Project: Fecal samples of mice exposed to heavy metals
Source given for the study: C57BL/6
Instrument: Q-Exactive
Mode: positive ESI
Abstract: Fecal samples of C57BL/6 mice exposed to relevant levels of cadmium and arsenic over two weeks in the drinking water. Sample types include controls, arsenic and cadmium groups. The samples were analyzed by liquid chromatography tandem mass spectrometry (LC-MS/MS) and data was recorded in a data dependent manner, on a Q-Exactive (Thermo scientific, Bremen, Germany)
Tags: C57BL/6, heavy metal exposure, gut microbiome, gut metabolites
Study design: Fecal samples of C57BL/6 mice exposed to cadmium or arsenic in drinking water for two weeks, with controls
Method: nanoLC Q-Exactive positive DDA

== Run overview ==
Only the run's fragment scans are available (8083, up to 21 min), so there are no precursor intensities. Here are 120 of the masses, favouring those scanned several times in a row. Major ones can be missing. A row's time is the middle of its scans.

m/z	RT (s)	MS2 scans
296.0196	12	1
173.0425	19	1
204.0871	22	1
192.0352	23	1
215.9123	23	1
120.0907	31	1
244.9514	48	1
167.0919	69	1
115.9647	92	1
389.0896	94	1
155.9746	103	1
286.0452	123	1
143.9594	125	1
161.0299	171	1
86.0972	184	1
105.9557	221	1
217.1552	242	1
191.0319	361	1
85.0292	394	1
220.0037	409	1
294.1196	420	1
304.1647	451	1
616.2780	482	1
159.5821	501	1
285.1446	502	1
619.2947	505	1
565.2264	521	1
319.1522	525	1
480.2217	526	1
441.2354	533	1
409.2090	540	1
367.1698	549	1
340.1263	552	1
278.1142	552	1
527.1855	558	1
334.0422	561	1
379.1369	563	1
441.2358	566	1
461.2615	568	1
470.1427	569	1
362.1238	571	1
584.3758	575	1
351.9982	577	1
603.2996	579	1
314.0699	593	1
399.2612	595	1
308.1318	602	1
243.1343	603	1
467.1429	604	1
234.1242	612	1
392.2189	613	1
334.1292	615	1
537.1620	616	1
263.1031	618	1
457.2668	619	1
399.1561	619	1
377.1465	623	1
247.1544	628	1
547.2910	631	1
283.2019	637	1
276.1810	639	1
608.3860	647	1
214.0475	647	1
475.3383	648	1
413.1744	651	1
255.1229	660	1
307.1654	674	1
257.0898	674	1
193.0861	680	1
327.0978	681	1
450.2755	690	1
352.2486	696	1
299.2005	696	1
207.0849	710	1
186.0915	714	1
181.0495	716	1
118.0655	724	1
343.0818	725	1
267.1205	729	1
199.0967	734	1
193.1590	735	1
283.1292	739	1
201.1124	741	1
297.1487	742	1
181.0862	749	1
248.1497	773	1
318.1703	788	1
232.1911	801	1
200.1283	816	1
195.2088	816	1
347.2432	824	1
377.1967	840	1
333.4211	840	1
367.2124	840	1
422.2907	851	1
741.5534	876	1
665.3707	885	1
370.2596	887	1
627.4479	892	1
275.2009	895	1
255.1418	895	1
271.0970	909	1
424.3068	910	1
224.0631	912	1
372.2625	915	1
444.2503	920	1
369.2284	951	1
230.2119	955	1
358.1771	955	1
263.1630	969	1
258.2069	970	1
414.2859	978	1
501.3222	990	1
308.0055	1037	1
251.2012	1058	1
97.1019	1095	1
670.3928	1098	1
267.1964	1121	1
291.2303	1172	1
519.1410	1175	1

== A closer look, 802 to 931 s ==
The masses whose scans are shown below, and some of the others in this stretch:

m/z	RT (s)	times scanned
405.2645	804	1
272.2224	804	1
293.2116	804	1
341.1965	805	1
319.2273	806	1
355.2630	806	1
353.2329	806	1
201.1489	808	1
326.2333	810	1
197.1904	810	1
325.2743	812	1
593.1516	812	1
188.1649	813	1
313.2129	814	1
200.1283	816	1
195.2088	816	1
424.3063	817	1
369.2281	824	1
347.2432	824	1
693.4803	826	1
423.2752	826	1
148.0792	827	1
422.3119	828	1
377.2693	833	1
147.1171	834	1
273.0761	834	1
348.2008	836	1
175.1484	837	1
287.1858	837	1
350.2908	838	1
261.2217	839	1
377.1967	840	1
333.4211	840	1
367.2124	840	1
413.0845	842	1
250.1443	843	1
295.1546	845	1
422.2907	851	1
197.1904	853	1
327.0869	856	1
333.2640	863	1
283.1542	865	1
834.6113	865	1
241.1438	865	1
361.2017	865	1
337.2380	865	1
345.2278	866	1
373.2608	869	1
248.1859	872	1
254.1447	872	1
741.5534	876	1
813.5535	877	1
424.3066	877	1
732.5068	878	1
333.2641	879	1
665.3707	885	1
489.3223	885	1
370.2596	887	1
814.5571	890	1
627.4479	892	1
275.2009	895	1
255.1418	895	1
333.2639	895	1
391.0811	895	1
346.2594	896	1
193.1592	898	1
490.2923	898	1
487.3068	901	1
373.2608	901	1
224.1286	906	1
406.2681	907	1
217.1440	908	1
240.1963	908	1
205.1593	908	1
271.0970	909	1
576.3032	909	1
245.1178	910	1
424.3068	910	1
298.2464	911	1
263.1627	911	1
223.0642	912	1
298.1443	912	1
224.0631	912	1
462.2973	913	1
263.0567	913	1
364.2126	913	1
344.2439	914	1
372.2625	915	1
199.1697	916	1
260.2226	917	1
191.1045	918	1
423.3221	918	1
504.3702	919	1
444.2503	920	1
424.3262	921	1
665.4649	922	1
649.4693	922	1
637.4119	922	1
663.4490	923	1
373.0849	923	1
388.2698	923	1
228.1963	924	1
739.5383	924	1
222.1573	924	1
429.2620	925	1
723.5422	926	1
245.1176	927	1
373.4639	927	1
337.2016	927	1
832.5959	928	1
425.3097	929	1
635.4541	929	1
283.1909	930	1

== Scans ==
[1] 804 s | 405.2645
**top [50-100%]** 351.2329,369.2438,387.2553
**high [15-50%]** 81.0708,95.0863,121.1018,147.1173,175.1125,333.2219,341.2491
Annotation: Ion formula C24H37O5+; adduct and structure open. Likely class: Steroids and steroid derivatives.
Assigned peaks:
- 387.2553: C24H35O4+ (H2O lost)
- 369.2438: C24H33O3+ (2 H2O lost)
- 351.2329: C24H31O2+ (3 H2O lost)
- 341.2491: C23H33O2+ (CH2O2 + H2O lost)
- 333.2219: C24H29O+
- 175.1125: C12H15O+
- 147.1173: C11H15+
- 121.1018: C9H13+
- 95.0863: C7H11+
- 81.0708: C6H9+

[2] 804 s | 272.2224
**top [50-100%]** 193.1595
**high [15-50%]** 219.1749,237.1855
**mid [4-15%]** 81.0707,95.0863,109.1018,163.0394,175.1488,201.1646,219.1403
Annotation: C15H30NO3+; most likely C15H26O3 as [M+NH4]+. No structure assigned.
Assigned peaks:
- 237.1855: C15H25O2+ (H2O + NH3 lost)
- 219.1749: C15H23O+ (2 H2O + NH3 lost)
- 201.1646: C15H21+
- 193.1595: C13H21O+
- 175.1488: C13H19+
- 109.1018: C8H13+ (C7H17NO3 lost)
- 95.0863: C7H11+ (C8H19NO3 lost)
- 81.0707: C6H9+ (C9H21NO3 lost)

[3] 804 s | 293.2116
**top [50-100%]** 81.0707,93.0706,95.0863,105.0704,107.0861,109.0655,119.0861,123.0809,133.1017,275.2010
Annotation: Ion formula C18H29O3+; adduct and structure open. Likely class: Fatty Acyls.
Assigned peaks:
- 275.2010: C18H27O2+ (H2O lost)
- 133.1017: C10H13+ (C8H16O3 lost)
- 123.0809: C8H11O+ (C10H18O2 lost)
- 119.0861: C9H11+ (C9H18O3 lost)
- 109.0655: C7H9O+ (C11H20O2 lost)
- 107.0861: C8H11+ (C10H18O3 lost)
- 105.0704: C8H9+ (C10H20O3 lost)
- 95.0863: C7H11+ (C11H18O3 lost)
- 93.0706: C7H9+
- 81.0707: C6H9+

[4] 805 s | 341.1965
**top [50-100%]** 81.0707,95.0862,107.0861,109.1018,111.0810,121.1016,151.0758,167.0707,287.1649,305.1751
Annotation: Ion formula C18H29O6+; adduct and structure open.
Assigned peaks:
- 305.1751: C18H25O4+ (2 H2O lost)
- 287.1649: C18H23O3+ (3 H2O lost)
- 167.0707: C9H11O3+ (C9H18O3 lost)
- 151.0758: C9H11O2+ (C9H18O4 lost)
- 121.1016: C9H13+
- 111.0810: C7H11O+
- 109.1018: C8H13+
- 107.0861: C8H11+
- 95.0862: C7H11+
- 81.0707: C6H9+

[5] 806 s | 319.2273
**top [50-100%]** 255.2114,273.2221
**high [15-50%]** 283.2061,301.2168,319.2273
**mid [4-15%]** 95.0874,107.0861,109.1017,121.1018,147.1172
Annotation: C20H31O3+; most likely C20H30O3 as [M+H]+. No structure assigned. Likely class: Prenol lipids.
Assigned peaks:
- 319.2273: C20H31O3+ precursor
- 301.2168: C20H29O2+ (H2O lost)
- 283.2061: C20H27O+ (2 H2O lost)
- 273.2221: C19H29O+ (CH2O2 lost)
- 255.2114: C19H27+ (CH2O2 + H2O lost)
- 147.1172: C11H15+ (C9H16O3 lost)
- 121.1018: C9H13+ (C11H18O3 lost)
- 109.1017: C8H13+
- 107.0861: C8H11+
Ranked candidates:
- Isosteviol, CC12CCC3C(CCC4C(C)(C(=O)O)CCCC34C)(CC1=O)C2 as [M+H]+ 0.12
- Steviol, C=C1CC23CCC4C(C)(C(=O)O)CCCC4(C)C2CCC1(O)C3 as [M+H]+ 0.09
- C=C1CCC2C(C)(C(=O)O)CCCC2(C)C1CCC(=CCO)CO as [M+H-H2O]+ 0.07
- CC(C)C1=CC2(O)CCC3C(C)(C)CCCC34C(=O)OC24CC1 as [M+H]+ 0.05
- other 0.67

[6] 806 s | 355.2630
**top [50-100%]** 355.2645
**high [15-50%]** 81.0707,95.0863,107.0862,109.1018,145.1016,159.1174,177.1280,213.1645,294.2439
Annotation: Ion formula C24H35O2+; adduct and structure open. Likely class: Steroids and steroid derivatives.
Assigned peaks:
- 355.2645: C24H35O2+ precursor
- 213.1645: C16H21+ (C8H14O2 lost)
- 177.1280: C12H17O+ (C12H18O lost)
- 159.1174: C12H15+ (C12H20O2 lost)
- 145.1016: C11H13+
- 109.1018: C8H13+
- 107.0862: C8H11+
- 95.0863: C7H11+
- 81.0707: C6H9+
Ranked candidates for C24H38O4 [M+H-2H2O]+:
- Apocholic acid, CC(CCC(=O)O)C1CCC2=C3CCC4CC(O)CCC4(C)C3CC(O)C21C 0.16
- CC(CCC(=O)O)C1CCC2C3C(O)CC4CCC=CC4(C)C3CC(O)C12C 0.11
- other 0.73

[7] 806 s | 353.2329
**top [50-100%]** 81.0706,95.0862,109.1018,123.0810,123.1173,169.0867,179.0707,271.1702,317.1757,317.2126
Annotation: C20H33O5+; most likely C20H32O5 as [M+H]+. No structure assigned.
Assigned peaks:
- 317.2126: C20H29O3+ (2 H2O lost)
- 271.1702: C18H23O2+
- 179.0707: C10H11O3+ (C10H22O2 lost)
- 169.0867: C9H13O3+ (C11H20O2 lost)
- 123.1173: C9H15+
- 123.0810: C8H11O+
- 109.1018: C8H13+
- 95.0862: C7H11+
- 81.0706: C6H9+

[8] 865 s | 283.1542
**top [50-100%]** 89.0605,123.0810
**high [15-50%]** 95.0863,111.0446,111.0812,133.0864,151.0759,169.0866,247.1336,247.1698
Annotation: Ion formula C15H23O5+; adduct and structure open.
Assigned peaks:
- 247.1336: C15H19O3+ (2 H2O lost)
- 169.0866: C9H13O3+ (C6H10O2 lost)
- 151.0759: C9H11O2+ (C6H12O3 lost)
- 133.0864: C6H13O3+ (C9H10O2 lost)
- 123.0810: C8H11O+ (C7H12O4 lost)
- 111.0812: C7H11O+ (C8H12O4 lost)
- 111.0446: C6H7O2+ (C9H16O3 lost)
- 95.0863: C7H11+ (C8H12O5 lost)
- 89.0605: C4H9O2+ (C11H14O3 lost)

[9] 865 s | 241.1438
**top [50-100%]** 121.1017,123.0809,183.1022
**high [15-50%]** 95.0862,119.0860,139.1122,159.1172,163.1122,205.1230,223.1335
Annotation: C13H21O4+; most likely C13H20O4 as [M+H]+. No structure assigned.
Assigned peaks:
- 223.1335: C13H19O3+ (H2O lost)
- 205.1230: C13H17O2+ (2 H2O lost)
- 183.1022: C10H15O3+ (C3H6O lost)
- 163.1122: C11H15O+ (C2H6O3 lost)
- 159.1172: C12H15+
- 139.1122: C9H15O+ (C4H6O3 lost)
- 123.0809: C8H11O+ (C5H10O3 lost)
- 121.1017: C9H13+ (C4H8O4 lost)
- 119.0860: C9H11+ (C4H10O4 lost)
- 95.0862: C7H11+ (C6H10O4 lost)

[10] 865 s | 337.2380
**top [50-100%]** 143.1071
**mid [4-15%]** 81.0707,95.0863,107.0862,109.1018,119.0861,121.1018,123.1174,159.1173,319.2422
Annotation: Ion formula C20H33O4+; adduct and structure open.
Assigned peaks:
- 159.1173: C12H15+ (C8H18O4 lost)
- 143.1071: C8H15O2+ (C12H18O2 lost)
- 123.1174: C9H15+
- 121.1018: C9H13+
- 119.0861: C9H11+
- 109.1018: C8H13+
- 107.0862: C8H11+
- 95.0863: C7H11+
- 81.0707: C6H9+

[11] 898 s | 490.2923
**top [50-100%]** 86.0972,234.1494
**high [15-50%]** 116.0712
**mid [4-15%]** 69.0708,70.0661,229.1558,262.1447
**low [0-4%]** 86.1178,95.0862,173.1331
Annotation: Best ion formula, uncertain: C26H40N3O6+. Likely class: Carboxylic acids and derivatives.
Assigned peaks:
- 262.1447: C15H20NO3+
- 234.1494: C14H20NO2+
- 229.1558: C11H21N2O3+
- 116.0712: C5H10NO2+
- 86.0972: C5H12N+
- 70.0661: C4H8N+
- 69.0708: C5H9+

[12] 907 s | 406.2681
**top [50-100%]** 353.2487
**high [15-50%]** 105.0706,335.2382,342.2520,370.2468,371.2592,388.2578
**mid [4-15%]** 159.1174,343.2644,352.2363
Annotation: Best ion formula, uncertain: C24H37O5+. What was isolated is the M+1 isotope of that ion.

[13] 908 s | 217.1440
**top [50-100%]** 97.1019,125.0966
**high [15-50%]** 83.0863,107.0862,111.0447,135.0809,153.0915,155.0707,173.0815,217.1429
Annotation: [M+H]+ of C11H20O4; a weak lead is 10-Methoxy-10-oxodecanoic acid, COC(=O)CCCCCCCCC(=O)O or something close to it.
Assigned peaks:
- 217.1429: C11H21O4+ precursor
- 173.0815: C8H13O4+ (C3H8 lost)
- 155.0707: C8H11O3+
- 153.0915: C9H13O2+
- 135.0809: C9H11O+
- 125.0966: C8H13O+ (C3H8O3 lost)
- 111.0447: C6H7O2+
- 107.0862: C8H11+
- 97.1019: C7H13+ (C4H8O4 lost)
- 83.0863: C6H11+ (C5H10O4 lost)

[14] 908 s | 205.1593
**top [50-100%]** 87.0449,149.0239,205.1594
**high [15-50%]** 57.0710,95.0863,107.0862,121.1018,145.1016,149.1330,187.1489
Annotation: Ion formula C14H21O+; adduct and structure open.
Assigned peaks:
- 205.1594: C14H21O+ precursor
- 187.1489: C14H19+ (H2O lost)
- 149.1330: C11H17+ (C3H4O lost)
- 145.1016: C11H13+ (C3H8O lost)
- 121.1018: C9H13+ (C5H8O lost)
- 107.0862: C8H11+ (C6H10O lost)
- 95.0863: C7H11+ (C7H10O lost)
- 57.0710: C4H9+ (C10H12O lost)

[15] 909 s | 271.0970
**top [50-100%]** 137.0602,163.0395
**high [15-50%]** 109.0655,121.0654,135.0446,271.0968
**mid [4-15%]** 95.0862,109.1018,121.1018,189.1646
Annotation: [M+H]+ of C16H14O4; a weak lead is sativanone, COc1ccc(C2COc3cc(O)ccc3C2=O)cc1 or something close to it.
Assigned peaks:
- 271.0968: C16H15O4+ precursor
- 163.0395: C9H7O3+ (C7H8O lost)
- 137.0602: C8H9O2+ (C8H6O2 lost)
- 135.0446: C8H7O2+ (C8H8O2 lost)
- 121.0654: C8H9O+ (C8H6O3 lost)
- 109.0655: C7H9O+ (C9H6O3 lost)
Ranked candidates for C16H14O4 [M+H]+:
- sativanone, COc1ccc(C2COc3cc(O)ccc3C2=O)cc1 0.22
- other 0.78

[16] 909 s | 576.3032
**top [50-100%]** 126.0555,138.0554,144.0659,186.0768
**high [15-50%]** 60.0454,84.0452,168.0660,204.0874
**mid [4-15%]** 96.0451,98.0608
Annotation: Best ion formula, uncertain: C27H46NO12+.
Assigned peaks:
- 204.0874: C8H14NO5+
- 186.0768: C8H12NO4+
- 168.0660: C8H10NO3+
- 144.0659: C6H10NO3+
- 138.0554: C7H8NO2+
- 126.0555: C6H8NO2+
- 98.0608: C5H8NO+
- 96.0451: C5H6NO+
- 84.0452: C4H6NO+
- 60.0454: C2H6NO+

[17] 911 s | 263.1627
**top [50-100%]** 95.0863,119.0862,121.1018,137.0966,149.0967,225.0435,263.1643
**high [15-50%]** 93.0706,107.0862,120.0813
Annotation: By mass alone: 137.0966 C9H13O+, 121.1018 C9H13+, 107.0862 C8H11+, 95.0863 C7H11+, 93.0706 C7H9+.

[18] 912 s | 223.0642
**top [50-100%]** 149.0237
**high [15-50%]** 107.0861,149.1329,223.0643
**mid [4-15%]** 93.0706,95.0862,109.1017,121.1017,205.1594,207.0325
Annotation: By mass alone: 107.0861 C8H11+, 95.0862 C7H11+, 93.0706 C7H9+.

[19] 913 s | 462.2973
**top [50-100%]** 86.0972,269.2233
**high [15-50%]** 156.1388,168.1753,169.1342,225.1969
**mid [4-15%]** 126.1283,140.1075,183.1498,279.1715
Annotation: C25H40N3O5+; most likely C25H39N3O5 as [M+H]+. No structure assigned.
Assigned peaks:
- 279.1715: C15H23N2O3+ (C10H17NO2 lost)
- 269.2233: C15H29N2O2+ (C10H11NO3 lost)
- 225.1969: C13H25N2O+
- 183.1498: C10H19N2O+
- 169.1342: C9H17N2O+
- 168.1753: C11H22N+
- 156.1388: C9H18NO+
- 140.1075: C8H14NO+
- 126.1283: C8H16N+
- 86.0972: C5H12N+

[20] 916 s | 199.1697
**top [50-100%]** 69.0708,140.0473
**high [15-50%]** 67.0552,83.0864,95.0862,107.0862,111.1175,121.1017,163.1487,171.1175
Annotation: Ion formula C12H23O2+; adduct and structure open.
Assigned peaks:
- 163.1487: C12H19+ (2 H2O lost)
- 121.1017: C9H13+
- 111.1175: C8H15+ (C4H8O2 lost)
- 107.0862: C8H11+
- 95.0862: C7H11+ (C5H12O2 lost)
- 83.0864: C6H11+ (C6H12O2 lost)
- 69.0708: C5H9+ (C7H14O2 lost)
- 67.0552: C5H7+ (C7H16O2 lost)

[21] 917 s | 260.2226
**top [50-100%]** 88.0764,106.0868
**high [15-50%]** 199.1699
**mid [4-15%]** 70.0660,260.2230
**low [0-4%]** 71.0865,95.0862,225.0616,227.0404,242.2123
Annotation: Likely N,N-bis(2-hydroxyethyl)decanamide, CCCCCCCCCC(=O)N(CCO)CCO (C14H29NO3, [M+H]+). Likely class: Fatty Acyls.
Assigned peaks:
- 260.2230: C14H30NO3+ precursor
- 199.1699: C12H23O2+ (C2H7NO lost)
- 106.0868: C4H12NO2+ (C10H18O lost)
- 88.0764: C4H10NO+ (C10H20O2 lost)
- 70.0660: C4H8N+ (C10H22O3 lost)
Ranked candidates for C14H29NO3 [M+H]+:
- N,N-bis(2-hydroxyethyl)decanamide, CCCCCCCCCC(=O)N(CCO)CCO 0.77
- other 0.23

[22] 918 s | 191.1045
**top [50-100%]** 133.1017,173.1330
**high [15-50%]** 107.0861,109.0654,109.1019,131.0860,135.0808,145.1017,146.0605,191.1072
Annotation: C10H16NaO2+; most likely C10H16O2 as [M+Na]+. No structure assigned. This ion alone may not settle the call.
Assigned peaks:
- 191.1072: C10H16NaO2+ precursor
- 135.0808: C9H11O+
- 133.1017: C10H13+
- 131.0860: C10H11+
- 109.1019: C8H13+ (C2H3NaO2 lost)
- 109.0654: C7H9O+ (C3H7NaO lost)
- 107.0861: C8H11+ (C2H5NaO2 lost)

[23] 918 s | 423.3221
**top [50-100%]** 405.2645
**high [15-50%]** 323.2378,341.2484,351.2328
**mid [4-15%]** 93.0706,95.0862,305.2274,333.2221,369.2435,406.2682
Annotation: By mass alone: 95.0862 C7H11+, 93.0706 C7H9+.

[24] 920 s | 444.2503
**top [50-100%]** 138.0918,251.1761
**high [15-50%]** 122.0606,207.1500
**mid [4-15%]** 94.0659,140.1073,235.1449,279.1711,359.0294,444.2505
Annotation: By mass alone: 122.0606 C7H8NO+, 94.0659 C6H8N+. Ranked ion formulas (unconfirmed): C24H34N3O5+, score 0.47.

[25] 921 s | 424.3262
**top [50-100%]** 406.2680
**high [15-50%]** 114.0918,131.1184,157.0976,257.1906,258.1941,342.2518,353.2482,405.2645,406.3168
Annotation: Losses from the precursor: H2O to 406.3168. By mass alone: 131.1184 C6H15N2O+, 114.0918 C6H12NO+.

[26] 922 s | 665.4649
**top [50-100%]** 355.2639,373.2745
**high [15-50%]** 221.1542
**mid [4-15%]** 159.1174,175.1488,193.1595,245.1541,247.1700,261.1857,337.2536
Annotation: Best ion formula, uncertain: C38H65O9+.
Assigned peaks:
- 373.2745: C24H37O3+
- 355.2639: C24H35O2+
- 337.2536: C24H33O+
- 261.1857: C17H25O2+
- 247.1700: C16H23O2+
- 245.1541: C16H21O2+
- 221.1542: C14H21O2+
- 193.1595: C13H21O+
- 175.1488: C13H19+
- 159.1174: C12H15+

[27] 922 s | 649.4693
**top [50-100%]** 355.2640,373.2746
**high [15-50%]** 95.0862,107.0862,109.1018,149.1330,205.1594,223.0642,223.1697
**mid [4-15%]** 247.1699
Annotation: C38H65O8+; most likely C38H64O8 as [M+H]+. No structure assigned. Likely class: Steroids and steroid derivatives.
Assigned peaks:
- 373.2746: C24H37O3+
- 355.2640: C24H35O2+
- 247.1699: C16H23O2+
- 223.1697: C14H23O2+
- 205.1594: C14H21O+
- 149.1330: C11H17+
- 109.1018: C8H13+
- 107.0862: C8H11+
- 95.0862: C7H11+
Ranked candidates for C38H64O8 [M+H]+:
- CC(CCC(=O)O)C1CCC2C3C(O)CC4CC(OC(=O)CCCCCCCCCCCCC(=O)O)CCC4(C)C3CC(O)C12C (in silico) 0.15
- other 0.85

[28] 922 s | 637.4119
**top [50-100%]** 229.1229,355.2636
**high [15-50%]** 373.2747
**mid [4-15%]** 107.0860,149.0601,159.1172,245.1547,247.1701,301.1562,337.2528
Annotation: Ranked ion formulas (unconfirmed): C39H57O7+, score 0.68. The first would be C39H56O7 as [M+H]+. Under C39H57O7+: peaks explained: 373.2747 C24H37O3+, 355.2636 C24H35O2+, 337.2528 C24H33O+, 247.1701 C16H23O2+, 245.1547 C16H21O2+, 229.1229 C15H17O2+, 159.1172 C12H15+, 149.0601 C9H9O2+, 107.0860 C8H11+.

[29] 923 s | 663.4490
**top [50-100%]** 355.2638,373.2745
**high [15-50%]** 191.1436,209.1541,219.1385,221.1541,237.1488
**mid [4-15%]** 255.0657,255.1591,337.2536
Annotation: Ranked ion formulas (unconfirmed): C38H63O9+, score 0.79. The first would be C38H62O9 as [M+H]+. Under C38H63O9+: peaks explained: 373.2745 C24H37O3+, 355.2638 C24H35O2+, 337.2536 C24H33O+, 255.0657 C15H11O4+, 237.1488 C14H21O3+, 221.1541 C14H21O2+, 219.1385 C14H19O2+, 209.1541 C13H21O2+, 191.1436 C13H19O+.

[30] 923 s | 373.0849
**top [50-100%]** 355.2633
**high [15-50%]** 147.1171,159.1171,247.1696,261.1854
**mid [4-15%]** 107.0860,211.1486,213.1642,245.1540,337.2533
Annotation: By mass alone: 159.1171 C12H15+, 147.1171 C11H15+, 107.0860 C8H11+.

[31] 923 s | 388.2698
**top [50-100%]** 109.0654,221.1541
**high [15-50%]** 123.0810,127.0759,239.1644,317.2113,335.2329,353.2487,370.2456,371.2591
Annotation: Best ion formula, uncertain: C20H38NO6+.
Assigned peaks:
- 317.2113: C20H29O3+
- 239.1644: C14H23O3+ (C6H15NO3 lost)
- 127.0759: C7H11O2+
- 123.0810: C8H11O+
- 109.0654: C7H9O+

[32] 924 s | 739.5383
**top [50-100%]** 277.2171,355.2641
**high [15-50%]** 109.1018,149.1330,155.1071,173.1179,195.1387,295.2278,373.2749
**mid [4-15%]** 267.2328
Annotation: Ranked ion formulas (unconfirmed): C42H75O10+, score 0.55; C41H76N2O7P+, score 0.18. The first would be C42H74O10 as [M+H]+. Under C42H75O10+: fragment formulas: 373.2749 C24H37O3+, 355.2641 C24H35O2+, 295.2278 C18H31O3+, 277.2171 C18H29O2+, 267.2328 C17H31O2+, 195.1387 C12H19O2+, 173.1179 C9H17O3+, 155.1071 C9H15O2+, 149.1330 C11H17+, 109.1018 C8H13+.

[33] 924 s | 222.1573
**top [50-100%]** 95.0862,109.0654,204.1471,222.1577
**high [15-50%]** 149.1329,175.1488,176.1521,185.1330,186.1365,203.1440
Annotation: Ion formula C14H21O2+; adduct and structure open. What was isolated is the M+1 isotope of that ion.

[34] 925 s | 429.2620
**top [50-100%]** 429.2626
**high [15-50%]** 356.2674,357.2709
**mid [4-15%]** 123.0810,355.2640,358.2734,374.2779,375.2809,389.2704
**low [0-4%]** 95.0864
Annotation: C24H38NaO5+; most likely C24H38O5 as [M+Na]+. No structure assigned.

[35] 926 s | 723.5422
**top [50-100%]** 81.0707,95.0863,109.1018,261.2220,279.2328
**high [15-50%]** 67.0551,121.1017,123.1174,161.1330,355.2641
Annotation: Ranked ion formulas (unconfirmed): C42H75O9+, score 0.84. The first would be C42H74O9 as [M+H]+. Under C42H75O9+: assigned ions: 355.2641 C24H35O2+, 279.2328 C18H31O2+, 261.2220 C18H29O+, 161.1330 C12H17+, 123.1174 C9H15+, 121.1017 C9H13+, 109.1018 C8H13+, 95.0863 C7H11+, 81.0707 C6H9+, 67.0551 C5H7+.

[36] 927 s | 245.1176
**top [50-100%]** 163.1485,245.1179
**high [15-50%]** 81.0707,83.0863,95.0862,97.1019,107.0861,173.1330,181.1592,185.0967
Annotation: Best ion formula, uncertain: C15H17O3+.
Assigned peaks:
- 245.1179: C15H17O3+ precursor
- 185.0967: C13H13O+ (C2H4O2 lost)
- 173.1330: C13H17+ (C2O3 lost)
- 107.0861: C8H11+ (C7H6O3 lost)
- 97.1019: C7H13+ (C8H4O3 lost)
- 95.0862: C7H11+ (C8H6O3 lost)
- 83.0863: C6H11+ (C9H6O3 lost)
- 81.0707: C6H9+ (C9H8O3 lost)

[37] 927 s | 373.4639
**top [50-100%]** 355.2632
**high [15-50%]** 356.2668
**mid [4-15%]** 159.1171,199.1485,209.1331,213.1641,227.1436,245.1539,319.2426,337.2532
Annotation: By mass alone: 159.1171 C12H15+.

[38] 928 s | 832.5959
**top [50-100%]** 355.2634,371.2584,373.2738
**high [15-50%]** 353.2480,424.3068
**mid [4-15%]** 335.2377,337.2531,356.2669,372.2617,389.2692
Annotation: Best ion formula, uncertain: C48H82NO10+.
Assigned peaks:
- 424.3068: C24H42NO5+
- 389.2692: C24H37O4+
- 371.2584: C24H35O3+
- 355.2634: C24H35O2+
- 353.2480: C24H33O2+
- 337.2531: C24H33O+
- 335.2377: C24H31O+

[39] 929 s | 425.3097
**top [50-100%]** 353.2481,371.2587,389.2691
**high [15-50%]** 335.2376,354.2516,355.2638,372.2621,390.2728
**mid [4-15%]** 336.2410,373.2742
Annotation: [M+NH4]+ of C24H38O5; a weak lead is CC(CCC(=O)O)C1CCC2C3C(=O)C(O)C4CC(O)CCC4(C)C3CCC12C or something close to it. Likely class: Steroids and steroid derivatives. What was isolated is the M+1 isotope of that ion.

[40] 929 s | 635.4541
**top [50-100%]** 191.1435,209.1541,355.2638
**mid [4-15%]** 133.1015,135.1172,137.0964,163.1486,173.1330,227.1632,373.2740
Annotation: Best ion formula, uncertain: C37H63O8+.
Assigned peaks:
- 373.2740: C24H37O3+
- 355.2638: C24H35O2+
- 209.1541: C13H21O2+
- 191.1435: C13H19O+
- 173.1330: C13H17+
- 163.1486: C12H19+
- 137.0964: C9H13O+
- 135.1172: C10H15+
- 133.1015: C10H13+

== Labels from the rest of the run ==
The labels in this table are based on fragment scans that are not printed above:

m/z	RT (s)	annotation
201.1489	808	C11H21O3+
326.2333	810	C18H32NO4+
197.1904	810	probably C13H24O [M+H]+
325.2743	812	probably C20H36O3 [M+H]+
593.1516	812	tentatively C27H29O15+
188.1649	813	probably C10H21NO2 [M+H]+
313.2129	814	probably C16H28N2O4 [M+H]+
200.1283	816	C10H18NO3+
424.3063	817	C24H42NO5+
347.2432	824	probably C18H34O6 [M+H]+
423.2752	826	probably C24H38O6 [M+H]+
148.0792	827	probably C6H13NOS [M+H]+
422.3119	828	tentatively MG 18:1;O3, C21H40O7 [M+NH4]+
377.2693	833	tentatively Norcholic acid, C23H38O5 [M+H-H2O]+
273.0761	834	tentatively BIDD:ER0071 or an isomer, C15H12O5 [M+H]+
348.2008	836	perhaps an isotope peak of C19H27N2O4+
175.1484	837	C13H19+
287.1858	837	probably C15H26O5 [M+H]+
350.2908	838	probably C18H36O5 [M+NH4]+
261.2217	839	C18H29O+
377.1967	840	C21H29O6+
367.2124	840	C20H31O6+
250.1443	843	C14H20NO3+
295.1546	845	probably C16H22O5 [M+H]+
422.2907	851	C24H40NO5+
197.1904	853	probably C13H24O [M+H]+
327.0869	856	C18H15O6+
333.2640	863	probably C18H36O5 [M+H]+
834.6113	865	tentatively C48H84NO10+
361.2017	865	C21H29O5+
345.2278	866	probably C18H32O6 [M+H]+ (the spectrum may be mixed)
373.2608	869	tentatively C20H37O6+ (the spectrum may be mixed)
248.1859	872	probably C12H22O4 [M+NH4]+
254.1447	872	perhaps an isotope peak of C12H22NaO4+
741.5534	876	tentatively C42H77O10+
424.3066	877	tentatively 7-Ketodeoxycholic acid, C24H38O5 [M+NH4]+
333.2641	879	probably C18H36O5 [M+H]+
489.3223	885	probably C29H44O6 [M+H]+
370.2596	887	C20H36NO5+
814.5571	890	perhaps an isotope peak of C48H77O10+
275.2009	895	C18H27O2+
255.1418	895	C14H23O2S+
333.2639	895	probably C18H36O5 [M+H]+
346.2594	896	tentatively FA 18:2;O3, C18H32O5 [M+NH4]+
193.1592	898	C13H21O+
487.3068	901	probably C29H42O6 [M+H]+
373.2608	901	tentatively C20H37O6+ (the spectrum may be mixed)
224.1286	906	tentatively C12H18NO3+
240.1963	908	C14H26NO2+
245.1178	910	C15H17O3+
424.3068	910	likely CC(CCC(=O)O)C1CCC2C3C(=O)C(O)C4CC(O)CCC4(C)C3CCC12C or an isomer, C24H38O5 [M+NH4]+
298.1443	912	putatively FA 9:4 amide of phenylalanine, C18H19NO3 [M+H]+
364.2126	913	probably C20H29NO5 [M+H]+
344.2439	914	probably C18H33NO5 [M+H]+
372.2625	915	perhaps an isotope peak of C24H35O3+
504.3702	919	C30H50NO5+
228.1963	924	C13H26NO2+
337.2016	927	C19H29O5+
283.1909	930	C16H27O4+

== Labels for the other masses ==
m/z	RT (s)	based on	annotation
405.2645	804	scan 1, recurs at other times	C24H37O5+ (perhaps background, or a peak's tail)
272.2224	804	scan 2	probably C15H26O3 [M+NH4]+
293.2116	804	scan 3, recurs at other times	C18H29O3+ (perhaps background, or a peak's tail)
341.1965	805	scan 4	C18H29O6+
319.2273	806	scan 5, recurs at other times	probably C20H30O3 [M+H]+ (perhaps background, or a peak's tail)
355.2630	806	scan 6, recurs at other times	C24H35O2+ (perhaps background, or a peak's tail)
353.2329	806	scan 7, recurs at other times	probably C20H32O5 [M+H]+ (perhaps background, or a peak's tail)
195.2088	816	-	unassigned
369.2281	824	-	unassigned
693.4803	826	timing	probably [2M+H]+ of the molecule that gives 347.2432 (C18H34O6)
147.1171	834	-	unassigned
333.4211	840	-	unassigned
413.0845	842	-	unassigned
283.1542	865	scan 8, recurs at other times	C15H23O5+ (perhaps background, or a peak's tail)
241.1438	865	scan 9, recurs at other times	probably C13H20O4 [M+H]+ (perhaps background, or a peak's tail)
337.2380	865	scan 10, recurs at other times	C20H33O4+ (perhaps background, or a peak's tail)
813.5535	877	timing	probably [2M+H]+ of the molecule that gives 424.3066 (tentatively 7-Ketodeoxycholic acid)
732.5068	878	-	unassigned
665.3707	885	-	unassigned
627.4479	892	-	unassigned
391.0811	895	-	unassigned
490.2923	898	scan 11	tentatively C26H40N3O6+
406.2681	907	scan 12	perhaps an isotope peak of C24H37O5+
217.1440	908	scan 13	tentatively 10-Methoxy-10-oxodecanoic acid or an isomer, C11H20O4 [M+H]+, usually a lab contaminant
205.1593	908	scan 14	C14H21O+
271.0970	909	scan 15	tentatively sativanone or an isomer, C16H14O4 [M+H]+
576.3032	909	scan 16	tentatively C27H46NO12+
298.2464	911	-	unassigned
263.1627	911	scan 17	unassigned
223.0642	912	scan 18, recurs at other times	unassigned (perhaps background, or a peak's tail)
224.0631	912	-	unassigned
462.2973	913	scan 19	probably C25H39N3O5 [M+H]+
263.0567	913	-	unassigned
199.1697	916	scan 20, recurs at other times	C12H23O2+ (perhaps background, or a peak's tail)
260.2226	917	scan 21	likely N,N-bis(2-hydroxyethyl)decanamide, C14H29NO3 [M+H]+, usually a lab contaminant
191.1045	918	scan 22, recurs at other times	probably C10H16O2 [M+Na]+ (perhaps background, or a peak's tail)
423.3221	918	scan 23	unassigned
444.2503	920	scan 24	unassigned
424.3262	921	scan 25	unassigned
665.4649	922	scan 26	tentatively C38H65O9+
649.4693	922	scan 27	probably C38H64O8 [M+H]+
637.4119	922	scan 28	unassigned
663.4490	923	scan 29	unassigned
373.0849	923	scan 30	unassigned
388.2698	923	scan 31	tentatively C20H38NO6+
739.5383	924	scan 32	unassigned
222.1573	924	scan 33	perhaps an isotope peak of C14H21O2+
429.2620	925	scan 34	probably C24H38O5 [M+Na]+
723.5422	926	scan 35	unassigned
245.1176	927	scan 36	tentatively C15H17O3+
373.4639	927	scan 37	unassigned
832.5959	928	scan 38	tentatively C48H82NO10+
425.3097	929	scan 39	perhaps an isotope peak of C24H42NO5+
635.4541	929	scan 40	tentatively C37H63O8+

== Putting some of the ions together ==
- At 824 s, 2 masses probably come from one molecule, C18H34O6: 347.2432 [M+H]+ and 693.4803 [2M+H]+.
- At 877 s, 2 masses probably come from one molecule, tentatively 7-Ketodeoxycholic acid (C24H38O5): 424.3066 [M+NH4]+ and 813.5535 [2M+H]+.